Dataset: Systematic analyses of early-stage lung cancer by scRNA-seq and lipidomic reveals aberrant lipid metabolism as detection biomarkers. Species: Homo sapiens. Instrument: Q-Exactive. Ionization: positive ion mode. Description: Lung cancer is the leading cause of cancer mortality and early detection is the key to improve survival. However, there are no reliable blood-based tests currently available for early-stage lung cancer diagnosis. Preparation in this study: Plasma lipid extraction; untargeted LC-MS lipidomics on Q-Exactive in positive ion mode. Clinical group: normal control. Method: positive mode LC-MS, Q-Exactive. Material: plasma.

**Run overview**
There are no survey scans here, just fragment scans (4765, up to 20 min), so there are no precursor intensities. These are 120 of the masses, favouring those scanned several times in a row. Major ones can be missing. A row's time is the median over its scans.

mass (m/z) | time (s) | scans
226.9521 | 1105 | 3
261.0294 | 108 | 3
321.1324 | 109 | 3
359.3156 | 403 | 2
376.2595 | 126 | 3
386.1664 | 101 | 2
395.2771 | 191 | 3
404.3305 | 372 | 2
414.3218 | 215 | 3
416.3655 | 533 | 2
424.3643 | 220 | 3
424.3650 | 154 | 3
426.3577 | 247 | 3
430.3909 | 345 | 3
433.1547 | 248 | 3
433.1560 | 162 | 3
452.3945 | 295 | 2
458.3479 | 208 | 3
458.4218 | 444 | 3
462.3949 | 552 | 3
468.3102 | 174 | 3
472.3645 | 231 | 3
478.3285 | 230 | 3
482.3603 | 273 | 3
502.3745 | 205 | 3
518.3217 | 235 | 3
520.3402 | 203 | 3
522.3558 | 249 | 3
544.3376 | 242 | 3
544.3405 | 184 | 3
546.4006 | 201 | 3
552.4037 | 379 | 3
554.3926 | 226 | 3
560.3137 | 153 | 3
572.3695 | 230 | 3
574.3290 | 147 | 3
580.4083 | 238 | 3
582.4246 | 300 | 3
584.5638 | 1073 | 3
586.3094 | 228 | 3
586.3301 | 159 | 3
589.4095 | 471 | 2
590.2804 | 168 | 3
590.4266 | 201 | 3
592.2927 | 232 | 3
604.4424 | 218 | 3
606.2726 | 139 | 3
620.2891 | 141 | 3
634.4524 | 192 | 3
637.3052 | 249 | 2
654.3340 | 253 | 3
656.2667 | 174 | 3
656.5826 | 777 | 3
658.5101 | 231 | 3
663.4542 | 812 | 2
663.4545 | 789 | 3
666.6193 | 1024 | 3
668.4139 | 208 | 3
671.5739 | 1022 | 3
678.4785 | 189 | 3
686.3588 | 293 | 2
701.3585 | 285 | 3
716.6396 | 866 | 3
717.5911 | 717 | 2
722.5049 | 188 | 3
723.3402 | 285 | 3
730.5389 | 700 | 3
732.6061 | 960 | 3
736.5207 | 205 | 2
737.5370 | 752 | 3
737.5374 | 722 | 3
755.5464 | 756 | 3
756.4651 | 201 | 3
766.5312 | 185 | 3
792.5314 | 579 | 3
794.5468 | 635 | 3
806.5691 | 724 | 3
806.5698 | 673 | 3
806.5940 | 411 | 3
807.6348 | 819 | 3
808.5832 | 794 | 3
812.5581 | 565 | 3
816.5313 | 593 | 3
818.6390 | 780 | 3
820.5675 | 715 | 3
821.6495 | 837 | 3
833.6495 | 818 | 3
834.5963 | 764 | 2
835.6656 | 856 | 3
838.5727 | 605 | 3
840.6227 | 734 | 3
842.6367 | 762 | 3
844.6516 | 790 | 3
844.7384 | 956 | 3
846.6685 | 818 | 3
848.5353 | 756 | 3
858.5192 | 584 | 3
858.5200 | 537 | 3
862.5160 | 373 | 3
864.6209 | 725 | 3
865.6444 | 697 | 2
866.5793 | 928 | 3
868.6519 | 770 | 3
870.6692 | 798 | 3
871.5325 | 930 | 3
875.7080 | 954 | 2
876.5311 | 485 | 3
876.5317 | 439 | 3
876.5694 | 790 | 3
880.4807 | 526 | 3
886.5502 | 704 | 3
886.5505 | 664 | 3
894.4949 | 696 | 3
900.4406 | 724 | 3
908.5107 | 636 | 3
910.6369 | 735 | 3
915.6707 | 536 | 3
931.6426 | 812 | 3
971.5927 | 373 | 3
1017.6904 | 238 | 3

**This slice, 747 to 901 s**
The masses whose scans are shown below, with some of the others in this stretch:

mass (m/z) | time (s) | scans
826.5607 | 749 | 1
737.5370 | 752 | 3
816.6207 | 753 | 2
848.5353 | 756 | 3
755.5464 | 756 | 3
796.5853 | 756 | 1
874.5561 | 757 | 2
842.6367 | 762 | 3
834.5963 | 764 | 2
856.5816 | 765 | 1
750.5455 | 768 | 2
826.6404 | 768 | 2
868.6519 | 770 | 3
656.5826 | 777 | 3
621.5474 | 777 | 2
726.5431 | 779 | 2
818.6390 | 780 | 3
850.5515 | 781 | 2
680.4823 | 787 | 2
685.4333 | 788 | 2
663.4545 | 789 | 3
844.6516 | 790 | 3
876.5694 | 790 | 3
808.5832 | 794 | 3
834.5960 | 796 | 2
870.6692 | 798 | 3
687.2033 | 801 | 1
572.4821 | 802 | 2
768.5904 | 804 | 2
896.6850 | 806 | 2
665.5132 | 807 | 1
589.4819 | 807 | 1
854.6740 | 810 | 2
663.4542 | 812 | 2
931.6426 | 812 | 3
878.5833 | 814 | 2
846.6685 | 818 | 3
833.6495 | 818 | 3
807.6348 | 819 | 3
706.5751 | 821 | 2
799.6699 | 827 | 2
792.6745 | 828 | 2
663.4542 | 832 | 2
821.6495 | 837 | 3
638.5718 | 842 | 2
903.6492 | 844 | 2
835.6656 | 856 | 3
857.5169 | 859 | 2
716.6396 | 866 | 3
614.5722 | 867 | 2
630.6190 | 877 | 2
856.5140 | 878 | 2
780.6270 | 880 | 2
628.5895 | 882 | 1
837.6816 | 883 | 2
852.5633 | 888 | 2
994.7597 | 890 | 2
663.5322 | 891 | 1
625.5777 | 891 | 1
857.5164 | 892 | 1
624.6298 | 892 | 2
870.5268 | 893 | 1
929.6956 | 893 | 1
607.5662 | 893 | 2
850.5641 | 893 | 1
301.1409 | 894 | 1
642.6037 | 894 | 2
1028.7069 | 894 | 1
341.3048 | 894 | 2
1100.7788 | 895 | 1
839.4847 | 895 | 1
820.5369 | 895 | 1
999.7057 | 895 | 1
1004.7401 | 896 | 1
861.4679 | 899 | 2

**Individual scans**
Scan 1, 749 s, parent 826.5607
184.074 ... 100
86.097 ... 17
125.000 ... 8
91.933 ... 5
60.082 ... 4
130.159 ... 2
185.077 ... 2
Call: The ion is C45H81NO10P+. Class: Glycerophospholipids.
Chance of each structure for C45H80NO10P [M+H]+: 0.11 CCCCCCCCCCCCCCCCC(=O)OC(COC(=O)CCCC=CCC1C=CC(=O)C1C=CC(O)CCCCC)COP(=O)([O-])OCC[N+](C)(C)C; 0.07 CCCCCCCCCCCCCCCCC(=O)OCC(COP(=O)([O-])OCC[N+](C)(C)C)OC(=O)CCCC=CCC1C=CC(=O)C1C=CC(O)CCCCC; 0.82 none of these

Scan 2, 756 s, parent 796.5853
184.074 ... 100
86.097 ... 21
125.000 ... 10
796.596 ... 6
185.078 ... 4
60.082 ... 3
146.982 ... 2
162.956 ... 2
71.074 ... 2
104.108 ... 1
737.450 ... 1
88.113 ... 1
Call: Ion formula probably C45H83NO8P+.

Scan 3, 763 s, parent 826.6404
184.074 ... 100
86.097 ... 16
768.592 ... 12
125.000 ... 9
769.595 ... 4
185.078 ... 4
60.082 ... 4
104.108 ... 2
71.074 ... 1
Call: Ion formula probably C47H89NO8P+.

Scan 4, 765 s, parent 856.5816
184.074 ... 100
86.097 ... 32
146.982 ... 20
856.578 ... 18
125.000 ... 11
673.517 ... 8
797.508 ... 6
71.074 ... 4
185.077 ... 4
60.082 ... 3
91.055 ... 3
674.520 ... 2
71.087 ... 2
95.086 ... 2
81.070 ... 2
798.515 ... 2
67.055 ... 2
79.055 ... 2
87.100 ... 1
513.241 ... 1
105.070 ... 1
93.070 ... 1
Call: The ion is C48H84NNaO8P+. Another ion of the same compound would help confirm this.

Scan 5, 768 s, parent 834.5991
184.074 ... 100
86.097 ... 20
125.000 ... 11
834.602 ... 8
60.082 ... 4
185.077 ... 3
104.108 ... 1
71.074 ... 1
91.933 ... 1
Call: [M+H]+ of PC 40:6, C48H84NO8P (rule-based lipid annotation).

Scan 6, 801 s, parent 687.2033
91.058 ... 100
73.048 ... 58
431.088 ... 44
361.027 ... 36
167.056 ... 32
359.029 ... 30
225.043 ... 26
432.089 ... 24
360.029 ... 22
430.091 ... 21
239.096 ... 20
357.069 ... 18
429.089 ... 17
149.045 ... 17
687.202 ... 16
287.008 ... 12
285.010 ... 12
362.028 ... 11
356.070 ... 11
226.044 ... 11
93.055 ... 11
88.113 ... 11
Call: Small ions: 93.055 C3H9O3+, 88.113 C5H14N+. Formula: undetermined. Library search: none.

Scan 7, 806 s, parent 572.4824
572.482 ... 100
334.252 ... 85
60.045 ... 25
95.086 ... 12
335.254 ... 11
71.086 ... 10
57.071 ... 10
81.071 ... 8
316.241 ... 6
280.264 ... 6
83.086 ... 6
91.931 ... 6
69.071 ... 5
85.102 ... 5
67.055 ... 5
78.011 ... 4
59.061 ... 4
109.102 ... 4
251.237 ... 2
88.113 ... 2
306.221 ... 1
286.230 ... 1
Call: Small ions: 95.086 C7H11+, 81.071 C6H9+, 71.086 C5H11+, 60.045 C2H6NO+, 57.071 C4H9+. Formula: undetermined. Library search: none.

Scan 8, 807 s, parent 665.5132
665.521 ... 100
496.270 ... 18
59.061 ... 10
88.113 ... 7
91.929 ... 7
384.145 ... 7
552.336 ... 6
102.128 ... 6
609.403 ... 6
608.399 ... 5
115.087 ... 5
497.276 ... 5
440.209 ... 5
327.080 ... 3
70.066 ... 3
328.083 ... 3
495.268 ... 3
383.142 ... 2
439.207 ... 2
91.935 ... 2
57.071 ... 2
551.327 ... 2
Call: Small ions: 115.087 C5H11N2O+, 102.128 C6H16N+, 88.113 C5H14N+, 70.066 C4H8N+, 59.061 C2H7N2+. Often a marker: 70.066 (proline immonium); isomers are possible. Formula: undetermined. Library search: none.

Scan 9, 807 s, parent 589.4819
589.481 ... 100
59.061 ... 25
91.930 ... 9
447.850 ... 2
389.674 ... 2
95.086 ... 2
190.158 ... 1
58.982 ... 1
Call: The ion is C35H66NaO5+. Another ion of the same compound would help confirm this.

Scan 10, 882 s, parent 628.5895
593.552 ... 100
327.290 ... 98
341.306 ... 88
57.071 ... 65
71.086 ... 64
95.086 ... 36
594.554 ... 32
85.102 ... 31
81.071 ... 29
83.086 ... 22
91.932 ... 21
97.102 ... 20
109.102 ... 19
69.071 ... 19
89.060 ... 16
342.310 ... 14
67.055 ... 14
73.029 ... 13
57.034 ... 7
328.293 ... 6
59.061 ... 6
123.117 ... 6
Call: The ion is C38H78NO5+.

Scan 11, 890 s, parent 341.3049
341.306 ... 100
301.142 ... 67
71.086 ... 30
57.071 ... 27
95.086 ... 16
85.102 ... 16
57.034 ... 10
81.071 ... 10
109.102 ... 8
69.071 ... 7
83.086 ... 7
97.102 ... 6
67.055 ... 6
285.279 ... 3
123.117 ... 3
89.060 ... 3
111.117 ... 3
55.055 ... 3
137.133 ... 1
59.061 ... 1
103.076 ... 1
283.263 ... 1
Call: Ion formula probably C21H41O3+. Possibly formed in the source.

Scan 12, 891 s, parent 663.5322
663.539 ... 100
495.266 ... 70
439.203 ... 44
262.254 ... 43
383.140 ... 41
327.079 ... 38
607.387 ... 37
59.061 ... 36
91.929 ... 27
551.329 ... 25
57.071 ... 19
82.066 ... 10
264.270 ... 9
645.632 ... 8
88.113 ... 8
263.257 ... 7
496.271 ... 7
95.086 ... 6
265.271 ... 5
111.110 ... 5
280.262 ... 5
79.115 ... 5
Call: The ion is C39H76KO5+. Another ion of the same compound would help confirm this. Much of the strong signal is not assigned to this ion.

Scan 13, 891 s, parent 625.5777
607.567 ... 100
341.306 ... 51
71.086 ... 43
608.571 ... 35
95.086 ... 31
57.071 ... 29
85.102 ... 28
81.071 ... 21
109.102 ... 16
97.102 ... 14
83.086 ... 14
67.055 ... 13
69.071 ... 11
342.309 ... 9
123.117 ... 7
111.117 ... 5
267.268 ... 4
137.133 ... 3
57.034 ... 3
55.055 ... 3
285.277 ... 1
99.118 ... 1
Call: Assigned product ions: 607.567 C39H75O4+, 341.306 C21H41O3+, 95.086 C7H11+, 85.102 C6H13+, 71.086 C5H11+, 57.071 C4H9+. Tentative: DG 18:0_18:0 (C39H76O5, [M+H]+).

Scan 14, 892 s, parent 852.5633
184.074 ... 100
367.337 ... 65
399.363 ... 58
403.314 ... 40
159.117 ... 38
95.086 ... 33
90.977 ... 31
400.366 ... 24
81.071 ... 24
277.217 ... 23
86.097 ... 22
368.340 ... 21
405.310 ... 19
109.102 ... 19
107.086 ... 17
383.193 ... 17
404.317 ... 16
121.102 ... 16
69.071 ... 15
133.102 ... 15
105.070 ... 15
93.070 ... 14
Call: Small ions: 109.102 C8H13+, 107.086 C8H11+, 95.086 C7H11+, 86.097 C5H12N+, 81.071 C6H9+. Formula: undetermined. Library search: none.

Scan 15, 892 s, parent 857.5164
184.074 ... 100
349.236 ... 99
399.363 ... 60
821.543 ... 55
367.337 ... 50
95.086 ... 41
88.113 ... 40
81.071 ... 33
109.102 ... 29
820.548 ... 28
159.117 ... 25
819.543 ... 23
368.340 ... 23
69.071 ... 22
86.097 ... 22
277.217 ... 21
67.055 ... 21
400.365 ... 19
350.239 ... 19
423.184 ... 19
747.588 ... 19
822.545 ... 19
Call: Precursor loses HCl to 821.543. Small ions: 109.102 C8H13+, 95.086 C7H11+, 88.113 C5H14N+, 81.071 C6H9+, 69.071 C5H9+. Formula: undetermined. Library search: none.

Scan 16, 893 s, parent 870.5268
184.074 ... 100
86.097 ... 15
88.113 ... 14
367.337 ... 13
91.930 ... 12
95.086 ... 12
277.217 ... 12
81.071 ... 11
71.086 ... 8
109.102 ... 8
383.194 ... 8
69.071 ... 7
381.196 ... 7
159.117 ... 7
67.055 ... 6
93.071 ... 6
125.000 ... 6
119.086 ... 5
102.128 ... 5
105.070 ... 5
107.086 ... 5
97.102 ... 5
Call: Ion formula probably C47H78NNaO10P+. Another ion of the same compound would help confirm this.

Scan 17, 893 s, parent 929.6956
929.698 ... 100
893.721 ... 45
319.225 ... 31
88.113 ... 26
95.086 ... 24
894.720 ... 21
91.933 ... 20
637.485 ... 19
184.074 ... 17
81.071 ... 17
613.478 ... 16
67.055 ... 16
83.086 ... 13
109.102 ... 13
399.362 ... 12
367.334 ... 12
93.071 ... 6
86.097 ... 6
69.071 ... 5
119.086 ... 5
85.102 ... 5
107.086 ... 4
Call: Precursor loses HCl to 893.721. Small ions: 95.086 C7H11+, 88.113 C5H14N+, 83.086 C6H11+, 81.071 C6H9+, 67.055 C5H7+. Formula: undetermined. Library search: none.

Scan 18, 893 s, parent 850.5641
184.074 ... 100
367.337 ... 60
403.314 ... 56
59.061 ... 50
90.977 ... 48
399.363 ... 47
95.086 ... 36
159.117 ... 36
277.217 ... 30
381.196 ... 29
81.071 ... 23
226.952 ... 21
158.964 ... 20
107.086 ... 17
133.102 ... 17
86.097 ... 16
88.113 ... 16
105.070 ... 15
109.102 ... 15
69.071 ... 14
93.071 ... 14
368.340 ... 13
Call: Ion formula probably C45H82NNaO10P+. Another ion of the same compound would help confirm this.

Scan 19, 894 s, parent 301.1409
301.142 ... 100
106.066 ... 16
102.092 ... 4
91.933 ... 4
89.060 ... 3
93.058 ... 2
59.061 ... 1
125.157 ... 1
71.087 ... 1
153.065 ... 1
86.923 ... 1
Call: Ion formula probably C16H22NaO4+. A better scan would help confirm this.

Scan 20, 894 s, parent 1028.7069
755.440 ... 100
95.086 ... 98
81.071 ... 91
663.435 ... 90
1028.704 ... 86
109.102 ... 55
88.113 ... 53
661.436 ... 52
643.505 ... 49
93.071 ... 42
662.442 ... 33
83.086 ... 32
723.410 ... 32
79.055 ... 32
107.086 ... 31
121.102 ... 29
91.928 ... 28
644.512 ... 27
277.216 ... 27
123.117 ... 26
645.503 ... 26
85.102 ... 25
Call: Small ions: 109.102 C8H13+, 95.086 C7H11+, 93.071 C7H9+, 88.113 C5H14N+, 81.071 C6H9+. Formula: undetermined. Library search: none.

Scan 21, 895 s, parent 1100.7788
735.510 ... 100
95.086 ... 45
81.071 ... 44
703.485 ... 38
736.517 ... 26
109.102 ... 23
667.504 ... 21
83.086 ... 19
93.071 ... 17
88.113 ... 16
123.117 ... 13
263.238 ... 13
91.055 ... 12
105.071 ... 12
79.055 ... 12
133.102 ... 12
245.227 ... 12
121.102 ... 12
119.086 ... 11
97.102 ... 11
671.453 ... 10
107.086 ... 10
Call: Small ions: 109.102 C8H13+, 95.086 C7H11+, 93.071 C7H9+, 83.086 C6H11+, 81.071 C6H9+. Formula: undetermined. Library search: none.

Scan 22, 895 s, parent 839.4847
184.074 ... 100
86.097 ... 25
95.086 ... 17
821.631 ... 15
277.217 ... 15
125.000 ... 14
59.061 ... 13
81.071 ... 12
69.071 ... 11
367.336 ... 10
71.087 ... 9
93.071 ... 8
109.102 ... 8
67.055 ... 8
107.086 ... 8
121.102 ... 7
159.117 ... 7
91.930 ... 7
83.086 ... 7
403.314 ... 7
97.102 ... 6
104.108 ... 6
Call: Small ions: 95.086 C7H11+, 86.097 C5H12N+, 81.071 C6H9+, 69.071 C5H9+, 59.061 C2H7N2+. Formula: undetermined. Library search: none.

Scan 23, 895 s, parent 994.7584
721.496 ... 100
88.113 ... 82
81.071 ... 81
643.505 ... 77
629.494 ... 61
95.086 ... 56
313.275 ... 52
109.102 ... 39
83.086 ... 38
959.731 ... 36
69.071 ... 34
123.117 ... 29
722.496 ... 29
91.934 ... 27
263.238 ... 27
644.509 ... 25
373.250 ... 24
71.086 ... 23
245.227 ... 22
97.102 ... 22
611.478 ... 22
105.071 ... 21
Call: Precursor loses H2O + NH3 to 959.731. Small ions: 109.102 C8H13+, 95.086 C7H11+, 88.113 C5H14N+, 83.086 C6H11+, 81.071 C6H9+. Formula: undetermined. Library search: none.

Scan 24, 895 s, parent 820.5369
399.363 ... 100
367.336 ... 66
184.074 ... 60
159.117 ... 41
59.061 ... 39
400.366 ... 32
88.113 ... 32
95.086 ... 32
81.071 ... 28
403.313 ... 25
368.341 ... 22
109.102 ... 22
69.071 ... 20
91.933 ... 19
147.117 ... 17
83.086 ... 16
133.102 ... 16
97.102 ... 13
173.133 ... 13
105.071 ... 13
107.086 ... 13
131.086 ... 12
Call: Small ions: 109.102 C8H13+, 95.086 C7H11+, 88.113 C5H14N+, 81.071 C6H9+, 59.061 C2H7N2+. Formula: undetermined. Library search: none.

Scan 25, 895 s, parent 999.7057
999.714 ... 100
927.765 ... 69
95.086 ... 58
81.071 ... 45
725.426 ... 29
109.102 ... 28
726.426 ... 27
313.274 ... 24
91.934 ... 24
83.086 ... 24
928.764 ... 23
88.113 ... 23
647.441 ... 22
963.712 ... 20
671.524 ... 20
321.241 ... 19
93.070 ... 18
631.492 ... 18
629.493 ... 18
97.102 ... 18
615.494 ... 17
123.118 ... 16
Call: Small ions: 109.102 C8H13+, 95.086 C7H11+, 88.113 C5H14N+, 83.086 C6H11+, 81.071 C6H9+. Formula: undetermined. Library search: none.

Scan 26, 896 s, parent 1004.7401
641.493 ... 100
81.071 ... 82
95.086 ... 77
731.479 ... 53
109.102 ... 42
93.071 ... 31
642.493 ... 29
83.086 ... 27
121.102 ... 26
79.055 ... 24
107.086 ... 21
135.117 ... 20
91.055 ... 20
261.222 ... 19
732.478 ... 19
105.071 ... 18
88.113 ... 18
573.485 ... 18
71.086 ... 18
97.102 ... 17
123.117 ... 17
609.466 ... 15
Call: Small ions: 109.102 C8H13+, 95.086 C7H11+, 93.071 C7H9+, 83.086 C6H11+, 81.071 C6H9+. Formula: undetermined. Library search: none.

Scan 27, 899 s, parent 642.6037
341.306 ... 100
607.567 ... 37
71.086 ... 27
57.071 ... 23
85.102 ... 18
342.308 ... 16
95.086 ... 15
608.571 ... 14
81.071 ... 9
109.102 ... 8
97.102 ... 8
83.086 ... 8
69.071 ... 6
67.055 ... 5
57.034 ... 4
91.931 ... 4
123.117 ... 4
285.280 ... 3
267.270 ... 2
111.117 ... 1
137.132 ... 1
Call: Elutes with scan 13, and together they fit one molecule, C39H76O5, as [M+H]+ there and [M+NH4]+ here. Assigned ions: 607.567 C39H75O4+, 341.306 C21H41O3+, 95.086 C7H11+, 85.102 C6H13+, 71.086 C5H11+, 57.071 C4H9+. Lipid: DG 18:0_18:0 (C39H76O5, [M+NH4]+).

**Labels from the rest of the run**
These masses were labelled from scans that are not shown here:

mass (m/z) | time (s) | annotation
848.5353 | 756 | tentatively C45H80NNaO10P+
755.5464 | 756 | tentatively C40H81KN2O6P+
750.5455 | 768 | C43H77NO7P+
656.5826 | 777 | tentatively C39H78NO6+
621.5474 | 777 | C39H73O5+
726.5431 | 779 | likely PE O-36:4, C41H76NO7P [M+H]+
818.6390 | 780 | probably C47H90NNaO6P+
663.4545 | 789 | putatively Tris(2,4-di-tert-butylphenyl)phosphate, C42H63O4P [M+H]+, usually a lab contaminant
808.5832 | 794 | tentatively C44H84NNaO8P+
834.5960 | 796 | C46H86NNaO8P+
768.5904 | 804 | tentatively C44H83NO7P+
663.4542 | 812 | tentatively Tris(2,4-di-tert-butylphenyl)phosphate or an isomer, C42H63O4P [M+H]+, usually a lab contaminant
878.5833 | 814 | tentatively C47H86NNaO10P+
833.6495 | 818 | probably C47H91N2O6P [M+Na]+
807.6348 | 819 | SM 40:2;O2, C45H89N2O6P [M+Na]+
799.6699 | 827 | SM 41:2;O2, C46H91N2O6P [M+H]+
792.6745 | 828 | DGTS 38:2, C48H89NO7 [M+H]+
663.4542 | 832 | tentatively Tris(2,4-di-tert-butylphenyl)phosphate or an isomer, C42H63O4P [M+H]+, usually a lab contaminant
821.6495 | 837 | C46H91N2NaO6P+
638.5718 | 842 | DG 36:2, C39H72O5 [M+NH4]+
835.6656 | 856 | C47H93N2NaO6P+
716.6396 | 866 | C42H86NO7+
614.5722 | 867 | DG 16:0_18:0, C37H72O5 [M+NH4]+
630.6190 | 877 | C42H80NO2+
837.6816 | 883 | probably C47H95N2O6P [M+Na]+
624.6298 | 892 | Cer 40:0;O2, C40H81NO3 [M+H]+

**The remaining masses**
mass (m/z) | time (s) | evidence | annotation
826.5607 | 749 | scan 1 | C45H81NO10P+
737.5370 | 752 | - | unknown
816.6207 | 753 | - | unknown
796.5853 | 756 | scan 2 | tentatively C45H83NO8P+
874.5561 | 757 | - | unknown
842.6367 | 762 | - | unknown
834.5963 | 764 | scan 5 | PC 40:6, C48H84NO8P [M+H]+
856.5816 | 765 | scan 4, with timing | probably [M+Na]+ of the molecule that gives 834.5963 (PC 40:6)
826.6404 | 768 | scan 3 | tentatively C47H89NO8P+
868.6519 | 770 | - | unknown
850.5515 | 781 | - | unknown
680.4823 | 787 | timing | probably [M+NH4]+ of the molecule that gives 663.4545 (putatively Tris(2,4-di-tert-butylphenyl)phosphate), usually a lab contaminant
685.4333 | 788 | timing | probably [M+Na]+ of the molecule that gives 663.4545 (putatively Tris(2,4-di-tert-butylphenyl)phosphate), usually a lab contaminant
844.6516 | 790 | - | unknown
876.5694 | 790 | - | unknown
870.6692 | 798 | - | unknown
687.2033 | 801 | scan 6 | unknown
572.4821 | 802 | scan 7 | unknown
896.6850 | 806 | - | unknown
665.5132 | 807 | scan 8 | unknown
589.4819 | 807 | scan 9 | probably C35H66NaO5+
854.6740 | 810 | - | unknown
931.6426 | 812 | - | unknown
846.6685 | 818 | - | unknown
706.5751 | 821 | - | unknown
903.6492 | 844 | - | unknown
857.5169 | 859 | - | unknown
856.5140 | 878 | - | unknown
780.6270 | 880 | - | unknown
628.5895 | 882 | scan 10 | C38H78NO5+
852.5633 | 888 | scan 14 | unknown
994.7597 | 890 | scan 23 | unknown
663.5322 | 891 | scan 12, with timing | probably [M+K]+ of the molecule that gives 642.6037 (DG 18:0_18:0)
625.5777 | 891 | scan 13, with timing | probably [M+H]+ of the molecule that gives 642.6037 (DG 18:0_18:0)
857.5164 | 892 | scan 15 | unknown
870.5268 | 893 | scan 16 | tentatively C47H78NNaO10P+
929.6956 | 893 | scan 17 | unknown
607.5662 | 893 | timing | probably [M+H-H2O]+ of the molecule that gives 642.6037 (DG 18:0_18:0)
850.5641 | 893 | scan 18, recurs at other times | tentatively C45H82NNaO10P+ (perhaps background, or a peak's tail)
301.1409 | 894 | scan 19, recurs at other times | tentatively C16H22NaO4+ (perhaps background, or a peak's tail)
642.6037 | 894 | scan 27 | DG 18:0_18:0, C39H76O5 [M+NH4]+
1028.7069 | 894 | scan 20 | unknown
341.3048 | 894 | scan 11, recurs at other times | tentatively C21H41O3+ (perhaps background, or a peak's tail)
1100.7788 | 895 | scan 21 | unknown
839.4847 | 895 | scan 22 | unknown
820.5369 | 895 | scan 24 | unknown
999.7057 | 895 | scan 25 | unknown
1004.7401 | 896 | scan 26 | unknown
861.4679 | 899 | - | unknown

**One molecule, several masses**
- At 764 s, 2 masses probably come from one molecule, PC 40:6 (C48H84NO8P): 834.5963 [M+H]+ and 856.5816 [M+Na]+.
- At 789 s, 3 masses probably come from one molecule, putatively Tris(2,4-di-tert-butylphenyl)phosphate (C42H63O4P), usually a lab contaminant: 663.4545 [M+H]+, 685.4333 [M+Na]+ and 680.4823 [M+NH4]+.
- At 894 s, 4 masses probably come from one molecule, DG 18:0_18:0 (C39H76O5): 642.6037 [M+NH4]+, 625.5777 [M+H]+, 663.5322 [M+K]+ and 607.5662 [M+H-H2O]+.